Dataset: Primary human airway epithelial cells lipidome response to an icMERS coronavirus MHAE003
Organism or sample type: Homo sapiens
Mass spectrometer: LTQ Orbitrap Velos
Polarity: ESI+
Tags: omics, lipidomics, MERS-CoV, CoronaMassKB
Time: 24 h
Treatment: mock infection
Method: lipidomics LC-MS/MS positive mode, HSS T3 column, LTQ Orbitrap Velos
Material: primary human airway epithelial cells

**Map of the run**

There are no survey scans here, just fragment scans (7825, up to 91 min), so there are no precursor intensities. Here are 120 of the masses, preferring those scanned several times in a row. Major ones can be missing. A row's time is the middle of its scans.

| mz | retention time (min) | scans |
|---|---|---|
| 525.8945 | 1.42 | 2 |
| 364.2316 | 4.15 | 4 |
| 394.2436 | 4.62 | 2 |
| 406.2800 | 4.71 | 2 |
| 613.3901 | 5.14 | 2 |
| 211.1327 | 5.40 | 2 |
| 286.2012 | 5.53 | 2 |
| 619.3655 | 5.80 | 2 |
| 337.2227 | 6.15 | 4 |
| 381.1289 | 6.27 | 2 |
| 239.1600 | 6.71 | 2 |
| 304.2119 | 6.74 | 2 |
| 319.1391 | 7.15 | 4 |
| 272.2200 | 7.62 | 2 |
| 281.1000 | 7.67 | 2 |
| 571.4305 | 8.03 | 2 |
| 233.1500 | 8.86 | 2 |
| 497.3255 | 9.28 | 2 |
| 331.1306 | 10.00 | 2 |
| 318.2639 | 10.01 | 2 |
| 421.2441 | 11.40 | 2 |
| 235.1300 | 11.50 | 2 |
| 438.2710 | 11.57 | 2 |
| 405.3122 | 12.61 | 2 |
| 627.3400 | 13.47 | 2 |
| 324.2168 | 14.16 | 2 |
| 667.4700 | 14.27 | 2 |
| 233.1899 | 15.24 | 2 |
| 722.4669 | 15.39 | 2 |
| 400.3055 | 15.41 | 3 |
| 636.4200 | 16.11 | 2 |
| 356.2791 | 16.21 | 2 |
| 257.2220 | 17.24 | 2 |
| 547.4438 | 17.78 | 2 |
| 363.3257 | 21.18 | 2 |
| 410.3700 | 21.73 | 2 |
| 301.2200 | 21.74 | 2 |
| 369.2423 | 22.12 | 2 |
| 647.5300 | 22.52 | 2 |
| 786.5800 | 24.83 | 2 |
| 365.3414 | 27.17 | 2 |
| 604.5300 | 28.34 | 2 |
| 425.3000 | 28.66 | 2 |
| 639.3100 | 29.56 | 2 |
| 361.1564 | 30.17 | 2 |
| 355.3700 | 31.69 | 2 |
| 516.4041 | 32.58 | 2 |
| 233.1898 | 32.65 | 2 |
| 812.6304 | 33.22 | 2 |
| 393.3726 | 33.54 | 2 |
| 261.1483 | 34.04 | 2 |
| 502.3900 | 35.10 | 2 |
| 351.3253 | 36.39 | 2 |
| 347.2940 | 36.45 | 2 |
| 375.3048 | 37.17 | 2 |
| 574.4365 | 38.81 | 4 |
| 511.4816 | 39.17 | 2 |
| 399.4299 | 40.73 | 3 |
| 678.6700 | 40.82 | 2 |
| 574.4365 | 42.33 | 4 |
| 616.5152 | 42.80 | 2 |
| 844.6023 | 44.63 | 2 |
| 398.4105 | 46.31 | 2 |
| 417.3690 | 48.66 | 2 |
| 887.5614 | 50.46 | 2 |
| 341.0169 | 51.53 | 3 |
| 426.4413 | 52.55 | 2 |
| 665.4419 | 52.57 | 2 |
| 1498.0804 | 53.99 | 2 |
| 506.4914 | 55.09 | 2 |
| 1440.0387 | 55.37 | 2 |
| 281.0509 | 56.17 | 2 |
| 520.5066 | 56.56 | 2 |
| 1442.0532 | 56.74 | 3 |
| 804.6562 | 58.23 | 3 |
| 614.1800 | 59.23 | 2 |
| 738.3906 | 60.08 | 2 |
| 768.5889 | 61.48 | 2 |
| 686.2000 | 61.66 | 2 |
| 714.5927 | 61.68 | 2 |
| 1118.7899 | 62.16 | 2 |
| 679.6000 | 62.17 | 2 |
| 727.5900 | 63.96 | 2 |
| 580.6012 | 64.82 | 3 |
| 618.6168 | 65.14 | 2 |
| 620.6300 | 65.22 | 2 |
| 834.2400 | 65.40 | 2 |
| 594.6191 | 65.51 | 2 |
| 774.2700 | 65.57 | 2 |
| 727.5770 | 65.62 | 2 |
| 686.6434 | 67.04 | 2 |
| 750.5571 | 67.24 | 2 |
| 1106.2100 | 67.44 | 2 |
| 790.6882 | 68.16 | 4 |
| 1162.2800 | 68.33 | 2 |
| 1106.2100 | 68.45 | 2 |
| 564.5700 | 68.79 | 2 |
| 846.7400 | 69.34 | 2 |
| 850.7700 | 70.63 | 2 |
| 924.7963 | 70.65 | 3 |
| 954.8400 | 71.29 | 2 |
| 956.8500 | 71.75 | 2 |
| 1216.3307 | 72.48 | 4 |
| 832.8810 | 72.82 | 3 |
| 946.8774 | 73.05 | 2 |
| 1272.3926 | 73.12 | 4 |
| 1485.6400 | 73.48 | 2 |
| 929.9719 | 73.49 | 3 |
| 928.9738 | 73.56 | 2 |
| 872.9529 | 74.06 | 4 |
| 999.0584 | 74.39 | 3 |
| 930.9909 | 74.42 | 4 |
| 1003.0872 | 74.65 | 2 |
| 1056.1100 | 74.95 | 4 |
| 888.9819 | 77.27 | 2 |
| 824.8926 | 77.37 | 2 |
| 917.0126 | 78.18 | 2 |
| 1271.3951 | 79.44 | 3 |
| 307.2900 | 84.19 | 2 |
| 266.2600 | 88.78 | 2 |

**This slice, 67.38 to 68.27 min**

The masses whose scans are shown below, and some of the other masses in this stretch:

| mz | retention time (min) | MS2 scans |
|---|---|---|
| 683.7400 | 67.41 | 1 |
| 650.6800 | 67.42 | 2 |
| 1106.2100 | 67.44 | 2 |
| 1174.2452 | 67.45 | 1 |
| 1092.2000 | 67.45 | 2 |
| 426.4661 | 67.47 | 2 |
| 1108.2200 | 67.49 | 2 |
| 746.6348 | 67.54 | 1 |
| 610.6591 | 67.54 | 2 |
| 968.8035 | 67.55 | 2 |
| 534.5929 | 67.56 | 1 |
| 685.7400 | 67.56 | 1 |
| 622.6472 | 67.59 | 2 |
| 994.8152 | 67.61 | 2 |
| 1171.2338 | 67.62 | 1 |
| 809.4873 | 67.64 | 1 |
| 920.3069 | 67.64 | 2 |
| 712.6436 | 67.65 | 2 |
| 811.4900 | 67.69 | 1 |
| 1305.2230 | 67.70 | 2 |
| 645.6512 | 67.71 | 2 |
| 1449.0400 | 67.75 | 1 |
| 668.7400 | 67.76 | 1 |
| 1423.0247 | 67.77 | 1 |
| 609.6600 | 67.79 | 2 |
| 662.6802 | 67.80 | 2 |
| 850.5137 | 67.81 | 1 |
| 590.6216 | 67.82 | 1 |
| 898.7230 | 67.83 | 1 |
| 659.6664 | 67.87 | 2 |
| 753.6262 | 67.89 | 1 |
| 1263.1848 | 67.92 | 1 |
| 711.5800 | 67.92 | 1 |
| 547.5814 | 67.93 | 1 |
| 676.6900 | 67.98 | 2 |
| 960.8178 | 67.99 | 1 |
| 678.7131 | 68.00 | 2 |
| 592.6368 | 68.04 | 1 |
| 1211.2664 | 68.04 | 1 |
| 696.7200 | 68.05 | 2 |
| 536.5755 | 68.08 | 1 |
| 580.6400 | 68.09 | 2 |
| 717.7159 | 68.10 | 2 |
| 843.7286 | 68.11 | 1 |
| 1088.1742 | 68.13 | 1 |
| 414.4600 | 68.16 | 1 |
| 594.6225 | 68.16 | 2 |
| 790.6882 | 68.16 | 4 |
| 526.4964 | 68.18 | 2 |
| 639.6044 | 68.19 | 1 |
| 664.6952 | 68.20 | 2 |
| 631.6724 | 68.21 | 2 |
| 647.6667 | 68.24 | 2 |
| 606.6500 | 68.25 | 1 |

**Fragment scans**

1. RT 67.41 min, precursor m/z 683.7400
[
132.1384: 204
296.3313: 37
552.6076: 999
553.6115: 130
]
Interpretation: Likely inorganic or metal-containing ion.

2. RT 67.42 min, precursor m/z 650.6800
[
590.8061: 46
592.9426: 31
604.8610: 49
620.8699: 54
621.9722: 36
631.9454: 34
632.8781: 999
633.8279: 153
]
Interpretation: Best ion formula, uncertain: C43H88NO2+. A better scan would help confirm this.

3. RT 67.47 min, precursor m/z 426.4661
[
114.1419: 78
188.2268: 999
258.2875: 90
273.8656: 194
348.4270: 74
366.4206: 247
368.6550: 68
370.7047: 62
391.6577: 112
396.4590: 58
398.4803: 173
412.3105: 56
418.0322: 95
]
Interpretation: Ion formula C28H60NO+; adduct and structure open. A better scan would help confirm this. Much of the strong signal is not assigned to this ion.

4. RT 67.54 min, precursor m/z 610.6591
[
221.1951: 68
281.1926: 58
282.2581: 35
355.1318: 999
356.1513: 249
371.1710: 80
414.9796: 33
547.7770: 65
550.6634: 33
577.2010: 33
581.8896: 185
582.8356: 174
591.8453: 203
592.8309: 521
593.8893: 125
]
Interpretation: Likely siloxane background ion. A better scan would help confirm this.

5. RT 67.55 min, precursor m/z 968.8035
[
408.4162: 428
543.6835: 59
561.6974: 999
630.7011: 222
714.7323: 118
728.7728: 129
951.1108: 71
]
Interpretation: Best ion formula, uncertain: C57H111NO8P+. A better scan would help confirm this.

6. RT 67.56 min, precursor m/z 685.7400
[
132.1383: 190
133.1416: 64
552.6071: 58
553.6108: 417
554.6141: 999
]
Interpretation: Likely inorganic or metal-containing ion. A better scan would help confirm this.

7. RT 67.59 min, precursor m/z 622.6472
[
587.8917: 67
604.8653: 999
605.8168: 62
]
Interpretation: Best ion formula, uncertain: C41H84NO2+. A better scan would help confirm this.

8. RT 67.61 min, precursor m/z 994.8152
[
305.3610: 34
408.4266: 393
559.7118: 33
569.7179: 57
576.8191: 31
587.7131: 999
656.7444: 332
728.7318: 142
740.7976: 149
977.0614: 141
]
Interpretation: Best ion formula, uncertain: C59H113NO8P+. A better scan would help confirm this.

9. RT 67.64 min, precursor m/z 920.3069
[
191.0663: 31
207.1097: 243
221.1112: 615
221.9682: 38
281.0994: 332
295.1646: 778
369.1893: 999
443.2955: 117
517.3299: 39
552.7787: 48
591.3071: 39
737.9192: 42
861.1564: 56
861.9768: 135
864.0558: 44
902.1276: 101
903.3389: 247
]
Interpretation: Best ion formula, uncertain: C39H54NO24+. A better scan would help confirm this.

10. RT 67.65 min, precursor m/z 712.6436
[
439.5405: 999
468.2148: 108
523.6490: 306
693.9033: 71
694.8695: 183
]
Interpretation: Ion formula C43H86NO6+; adduct and structure open. A better scan would help confirm this.

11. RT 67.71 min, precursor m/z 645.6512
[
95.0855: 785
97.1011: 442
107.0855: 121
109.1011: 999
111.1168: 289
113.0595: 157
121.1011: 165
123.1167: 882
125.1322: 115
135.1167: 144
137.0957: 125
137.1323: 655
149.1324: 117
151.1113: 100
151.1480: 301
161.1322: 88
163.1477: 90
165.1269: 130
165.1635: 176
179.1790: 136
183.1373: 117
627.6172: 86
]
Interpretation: Best ion formula, uncertain: C44H85O2+.
Fragment ions: m/z 95.0855 C7H11+; m/z 97.1011 C7H13+; m/z 107.0855 C8H11+; m/z 109.1011 C8H13+; m/z 111.1168 C8H15+; m/z 113.0595 C6H9O2+; m/z 121.1011 C9H13+; m/z 123.1167 C9H15+; m/z 125.1322 C9H17+; m/z 135.1167 C10H15+; m/z 137.0957 C9H13O+; m/z 137.1323 C10H17+; m/z 149.1324 C11H17+; m/z 151.1113 C10H15O+; m/z 151.1480 C11H19+; m/z 161.1322 C12H17+; m/z 163.1477 C12H19+; m/z 165.1269 C11H17O+; m/z 165.1635 C12H21+; m/z 179.1790 C13H23+; m/z 183.1373 C11H19O2+

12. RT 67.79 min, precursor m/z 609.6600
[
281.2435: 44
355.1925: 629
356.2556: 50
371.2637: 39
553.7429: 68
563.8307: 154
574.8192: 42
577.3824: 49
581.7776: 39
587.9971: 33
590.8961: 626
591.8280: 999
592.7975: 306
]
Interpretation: Likely inorganic or metal-containing ion. A better scan would help confirm this.

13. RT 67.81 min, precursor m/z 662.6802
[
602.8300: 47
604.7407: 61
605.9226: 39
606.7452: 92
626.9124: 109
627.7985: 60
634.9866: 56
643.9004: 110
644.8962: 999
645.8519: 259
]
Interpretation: Best ion formula, uncertain: C44H88NO2+. A better scan would help confirm this.

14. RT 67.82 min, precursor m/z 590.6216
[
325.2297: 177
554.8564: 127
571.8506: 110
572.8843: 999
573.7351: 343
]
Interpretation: Best ion formula, uncertain: C40H80NO+.

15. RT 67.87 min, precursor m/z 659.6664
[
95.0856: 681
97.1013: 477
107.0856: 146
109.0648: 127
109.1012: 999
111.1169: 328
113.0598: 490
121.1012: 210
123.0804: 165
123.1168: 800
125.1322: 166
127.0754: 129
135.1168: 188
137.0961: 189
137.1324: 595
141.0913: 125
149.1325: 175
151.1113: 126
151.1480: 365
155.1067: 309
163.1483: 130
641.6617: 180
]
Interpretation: Candidate ion formulas, none certain: C45H87O2+, score 0.80. Assuming C45H87O2+: fragment formulas: 641.6617 C45H85O+, 163.1483 C12H19+, 155.1067 C9H15O2+, 151.1480 C11H19+, 151.1113 C10H15O+, 149.1325 C11H17+, 141.0913 C8H13O2+, 137.1324 C10H17+, 137.0961 C9H13O+, 135.1168 C10H15+, 127.0754 C7H11O2+, 125.1322 C9H17+, 123.1168 C9H15+, 123.0804 C8H11O+, 121.1012 C9H13+, 113.0598 C6H9O2+, 111.1169 C8H15+, 109.1012 C8H13+, 109.0648 C7H9O+, 107.0856 C8H11+, 97.1013 C7H13+, 95.0856 C7H11+.

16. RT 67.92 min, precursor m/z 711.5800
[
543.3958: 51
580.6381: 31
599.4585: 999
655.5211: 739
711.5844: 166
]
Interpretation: Candidate ion formulas, none certain: C48H75N2O2+, score 0.09. Precursor loses C4H8 to 655.5211.

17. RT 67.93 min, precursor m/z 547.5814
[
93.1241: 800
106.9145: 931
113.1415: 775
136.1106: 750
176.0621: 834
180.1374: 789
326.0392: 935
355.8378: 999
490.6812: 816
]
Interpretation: Best ion formula, uncertain: C38H75O+. A better scan would help confirm this.

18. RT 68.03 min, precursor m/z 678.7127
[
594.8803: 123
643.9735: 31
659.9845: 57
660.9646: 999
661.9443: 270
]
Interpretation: Likely inorganic or metal-containing ion. A better scan would help confirm this.

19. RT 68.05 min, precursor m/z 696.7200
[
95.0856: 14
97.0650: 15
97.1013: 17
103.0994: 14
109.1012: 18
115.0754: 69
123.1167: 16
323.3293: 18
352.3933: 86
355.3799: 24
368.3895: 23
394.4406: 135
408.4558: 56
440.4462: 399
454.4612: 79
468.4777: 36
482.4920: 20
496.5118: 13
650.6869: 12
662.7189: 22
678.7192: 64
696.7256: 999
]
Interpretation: Candidate ion formulas, none certain: C45H94NO3+, score 0.44.

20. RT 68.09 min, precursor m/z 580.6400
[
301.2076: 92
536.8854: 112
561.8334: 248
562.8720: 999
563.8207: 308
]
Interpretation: Ion formula C39H82NO+; adduct and structure open. A better scan would help confirm this.

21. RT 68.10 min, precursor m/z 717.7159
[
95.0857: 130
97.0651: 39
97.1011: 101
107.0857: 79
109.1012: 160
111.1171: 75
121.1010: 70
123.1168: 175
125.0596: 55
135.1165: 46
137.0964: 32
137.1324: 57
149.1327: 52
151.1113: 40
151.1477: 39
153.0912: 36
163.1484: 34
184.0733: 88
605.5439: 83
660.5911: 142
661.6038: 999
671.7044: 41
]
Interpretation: Small ions: 149.1327 C11H17+, 137.1324 C10H17+, 123.1168 C9H15+, 121.1010 C9H13+, 111.1171 C8H15+, 109.1012 C8H13+, 107.0857 C8H11+, 97.1011 C7H13+, 95.0857 C7H11+.

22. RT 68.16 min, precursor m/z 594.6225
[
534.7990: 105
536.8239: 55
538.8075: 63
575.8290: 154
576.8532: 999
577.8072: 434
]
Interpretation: Likely inorganic or metal-containing ion.

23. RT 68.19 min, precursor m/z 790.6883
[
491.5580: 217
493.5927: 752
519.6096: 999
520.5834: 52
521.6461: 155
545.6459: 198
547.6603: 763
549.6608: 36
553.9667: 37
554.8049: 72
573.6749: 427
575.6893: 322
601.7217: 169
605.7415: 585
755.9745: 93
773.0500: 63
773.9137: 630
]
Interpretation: Ion formula C49H92NO6+; adduct and structure open. A better scan would help confirm this.

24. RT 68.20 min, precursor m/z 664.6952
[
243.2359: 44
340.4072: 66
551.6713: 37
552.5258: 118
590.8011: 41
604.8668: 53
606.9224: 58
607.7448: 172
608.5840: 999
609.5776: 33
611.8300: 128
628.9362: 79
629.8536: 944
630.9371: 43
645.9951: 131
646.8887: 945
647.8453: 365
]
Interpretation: Best ion formula, uncertain: C44H90NO2+. A better scan would help confirm this. Much of the strong signal is not assigned to this ion.

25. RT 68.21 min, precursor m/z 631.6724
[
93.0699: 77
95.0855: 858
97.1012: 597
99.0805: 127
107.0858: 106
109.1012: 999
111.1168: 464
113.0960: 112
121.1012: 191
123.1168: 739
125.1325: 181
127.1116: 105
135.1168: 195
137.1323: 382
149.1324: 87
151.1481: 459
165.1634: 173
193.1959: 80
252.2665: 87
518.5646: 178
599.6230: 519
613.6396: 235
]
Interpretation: Candidate ion formulas, none certain: C44H87O+, score 0.23. Small ions: 165.1634 C12H21+, 151.1481 C11H19+, 149.1324 C11H17+, 137.1323 C10H17+, 135.1168 C10H15+, 125.1325 C9H17+, 123.1168 C9H15+, 121.1012 C9H13+, 111.1168 C8H15+, 109.1012 C8H13+, 107.0858 C8H11+, 97.1012 C7H13+, 95.0855 C7H11+, 93.0699 C7H9+.

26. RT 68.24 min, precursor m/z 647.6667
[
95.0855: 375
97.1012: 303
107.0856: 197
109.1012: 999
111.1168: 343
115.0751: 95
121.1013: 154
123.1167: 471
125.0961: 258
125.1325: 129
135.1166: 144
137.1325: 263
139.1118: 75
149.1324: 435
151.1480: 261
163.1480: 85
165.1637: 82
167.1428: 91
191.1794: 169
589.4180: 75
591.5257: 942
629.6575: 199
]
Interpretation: C44H87O2+; most likely C44H86O2 as [M+H]+. No structure assigned.
Fragment ions: m/z 95.0855 C7H11+; m/z 97.1012 C7H13+; m/z 107.0856 C8H11+; m/z 109.1012 C8H13+; m/z 111.1168 C8H15+; m/z 115.0751 C6H11O2+; m/z 121.1013 C9H13+; m/z 123.1167 C9H15+; m/z 125.0961 C8H13O+; m/z 125.1325 C9H17+; m/z 135.1166 C10H15+; m/z 137.1325 C10H17+; m/z 139.1118 C9H15O+; m/z 149.1324 C11H17+; m/z 151.1480 C11H19+; m/z 163.1480 C12H19+; m/z 165.1637 C12H21+; m/z 167.1428 C11H19O+; m/z 191.1794 C14H23+; m/z 629.6575 C44H85O+ (loss of H2O)

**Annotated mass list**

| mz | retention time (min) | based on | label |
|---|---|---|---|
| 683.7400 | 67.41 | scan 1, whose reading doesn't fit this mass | no label |
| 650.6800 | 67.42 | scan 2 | tentatively C43H88NO2+ |
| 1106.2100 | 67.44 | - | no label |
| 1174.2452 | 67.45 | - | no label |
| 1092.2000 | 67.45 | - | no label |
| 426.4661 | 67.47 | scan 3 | probably C28H60NO+ (the spectrum may be mixed) |
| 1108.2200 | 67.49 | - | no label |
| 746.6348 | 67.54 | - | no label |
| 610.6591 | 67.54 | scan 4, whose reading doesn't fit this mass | no label |
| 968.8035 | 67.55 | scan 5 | tentatively C57H111NO8P+ |
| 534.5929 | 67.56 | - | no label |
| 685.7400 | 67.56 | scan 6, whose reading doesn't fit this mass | no label |
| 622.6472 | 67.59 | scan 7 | tentatively C41H84NO2+ |
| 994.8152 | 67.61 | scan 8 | tentatively C59H113NO8P+ |
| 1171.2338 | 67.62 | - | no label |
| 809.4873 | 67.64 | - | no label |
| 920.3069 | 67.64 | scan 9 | tentatively C39H54NO24+ |
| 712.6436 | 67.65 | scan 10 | probably C43H86NO6+ |
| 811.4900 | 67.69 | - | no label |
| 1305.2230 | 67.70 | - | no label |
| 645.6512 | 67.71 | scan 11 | tentatively C44H85O2+ |
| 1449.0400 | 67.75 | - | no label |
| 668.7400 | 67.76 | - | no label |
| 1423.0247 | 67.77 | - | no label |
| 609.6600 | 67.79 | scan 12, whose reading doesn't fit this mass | no label |
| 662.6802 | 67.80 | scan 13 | tentatively C44H88NO2+ |
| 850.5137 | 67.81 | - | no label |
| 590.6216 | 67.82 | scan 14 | tentatively C40H80NO+ |
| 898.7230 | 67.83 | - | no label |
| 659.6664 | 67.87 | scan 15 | no label |
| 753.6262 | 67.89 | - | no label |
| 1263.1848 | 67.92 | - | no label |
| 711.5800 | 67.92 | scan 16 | no label |
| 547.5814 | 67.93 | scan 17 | tentatively C38H75O+ |
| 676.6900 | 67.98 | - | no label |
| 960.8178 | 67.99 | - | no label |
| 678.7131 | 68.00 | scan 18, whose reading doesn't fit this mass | no label |
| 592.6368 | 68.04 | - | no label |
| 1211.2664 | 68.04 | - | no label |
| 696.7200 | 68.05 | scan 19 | no label |
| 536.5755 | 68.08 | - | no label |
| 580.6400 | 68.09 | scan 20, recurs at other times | probably C39H82NO+ (perhaps background, or a peak's tail) |
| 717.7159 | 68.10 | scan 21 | no label |
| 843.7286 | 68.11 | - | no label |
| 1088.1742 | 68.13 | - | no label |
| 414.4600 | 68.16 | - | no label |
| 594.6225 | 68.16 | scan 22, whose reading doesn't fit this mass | no label |
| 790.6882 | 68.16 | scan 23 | probably C49H92NO6+ |
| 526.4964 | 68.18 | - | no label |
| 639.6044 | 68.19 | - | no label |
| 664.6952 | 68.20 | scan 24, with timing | probably [M+NH4]+ of the molecule that gives 647.6667 (C44H86O2) |
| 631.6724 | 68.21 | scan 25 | no label |
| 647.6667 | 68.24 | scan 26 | probably C44H86O2 [M+H]+ |
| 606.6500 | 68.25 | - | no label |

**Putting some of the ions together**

- At 68.24 min, 2 masses probably come from one molecule, C44H86O2: 647.6667 [M+H]+ and 664.6952 [M+NH4]+.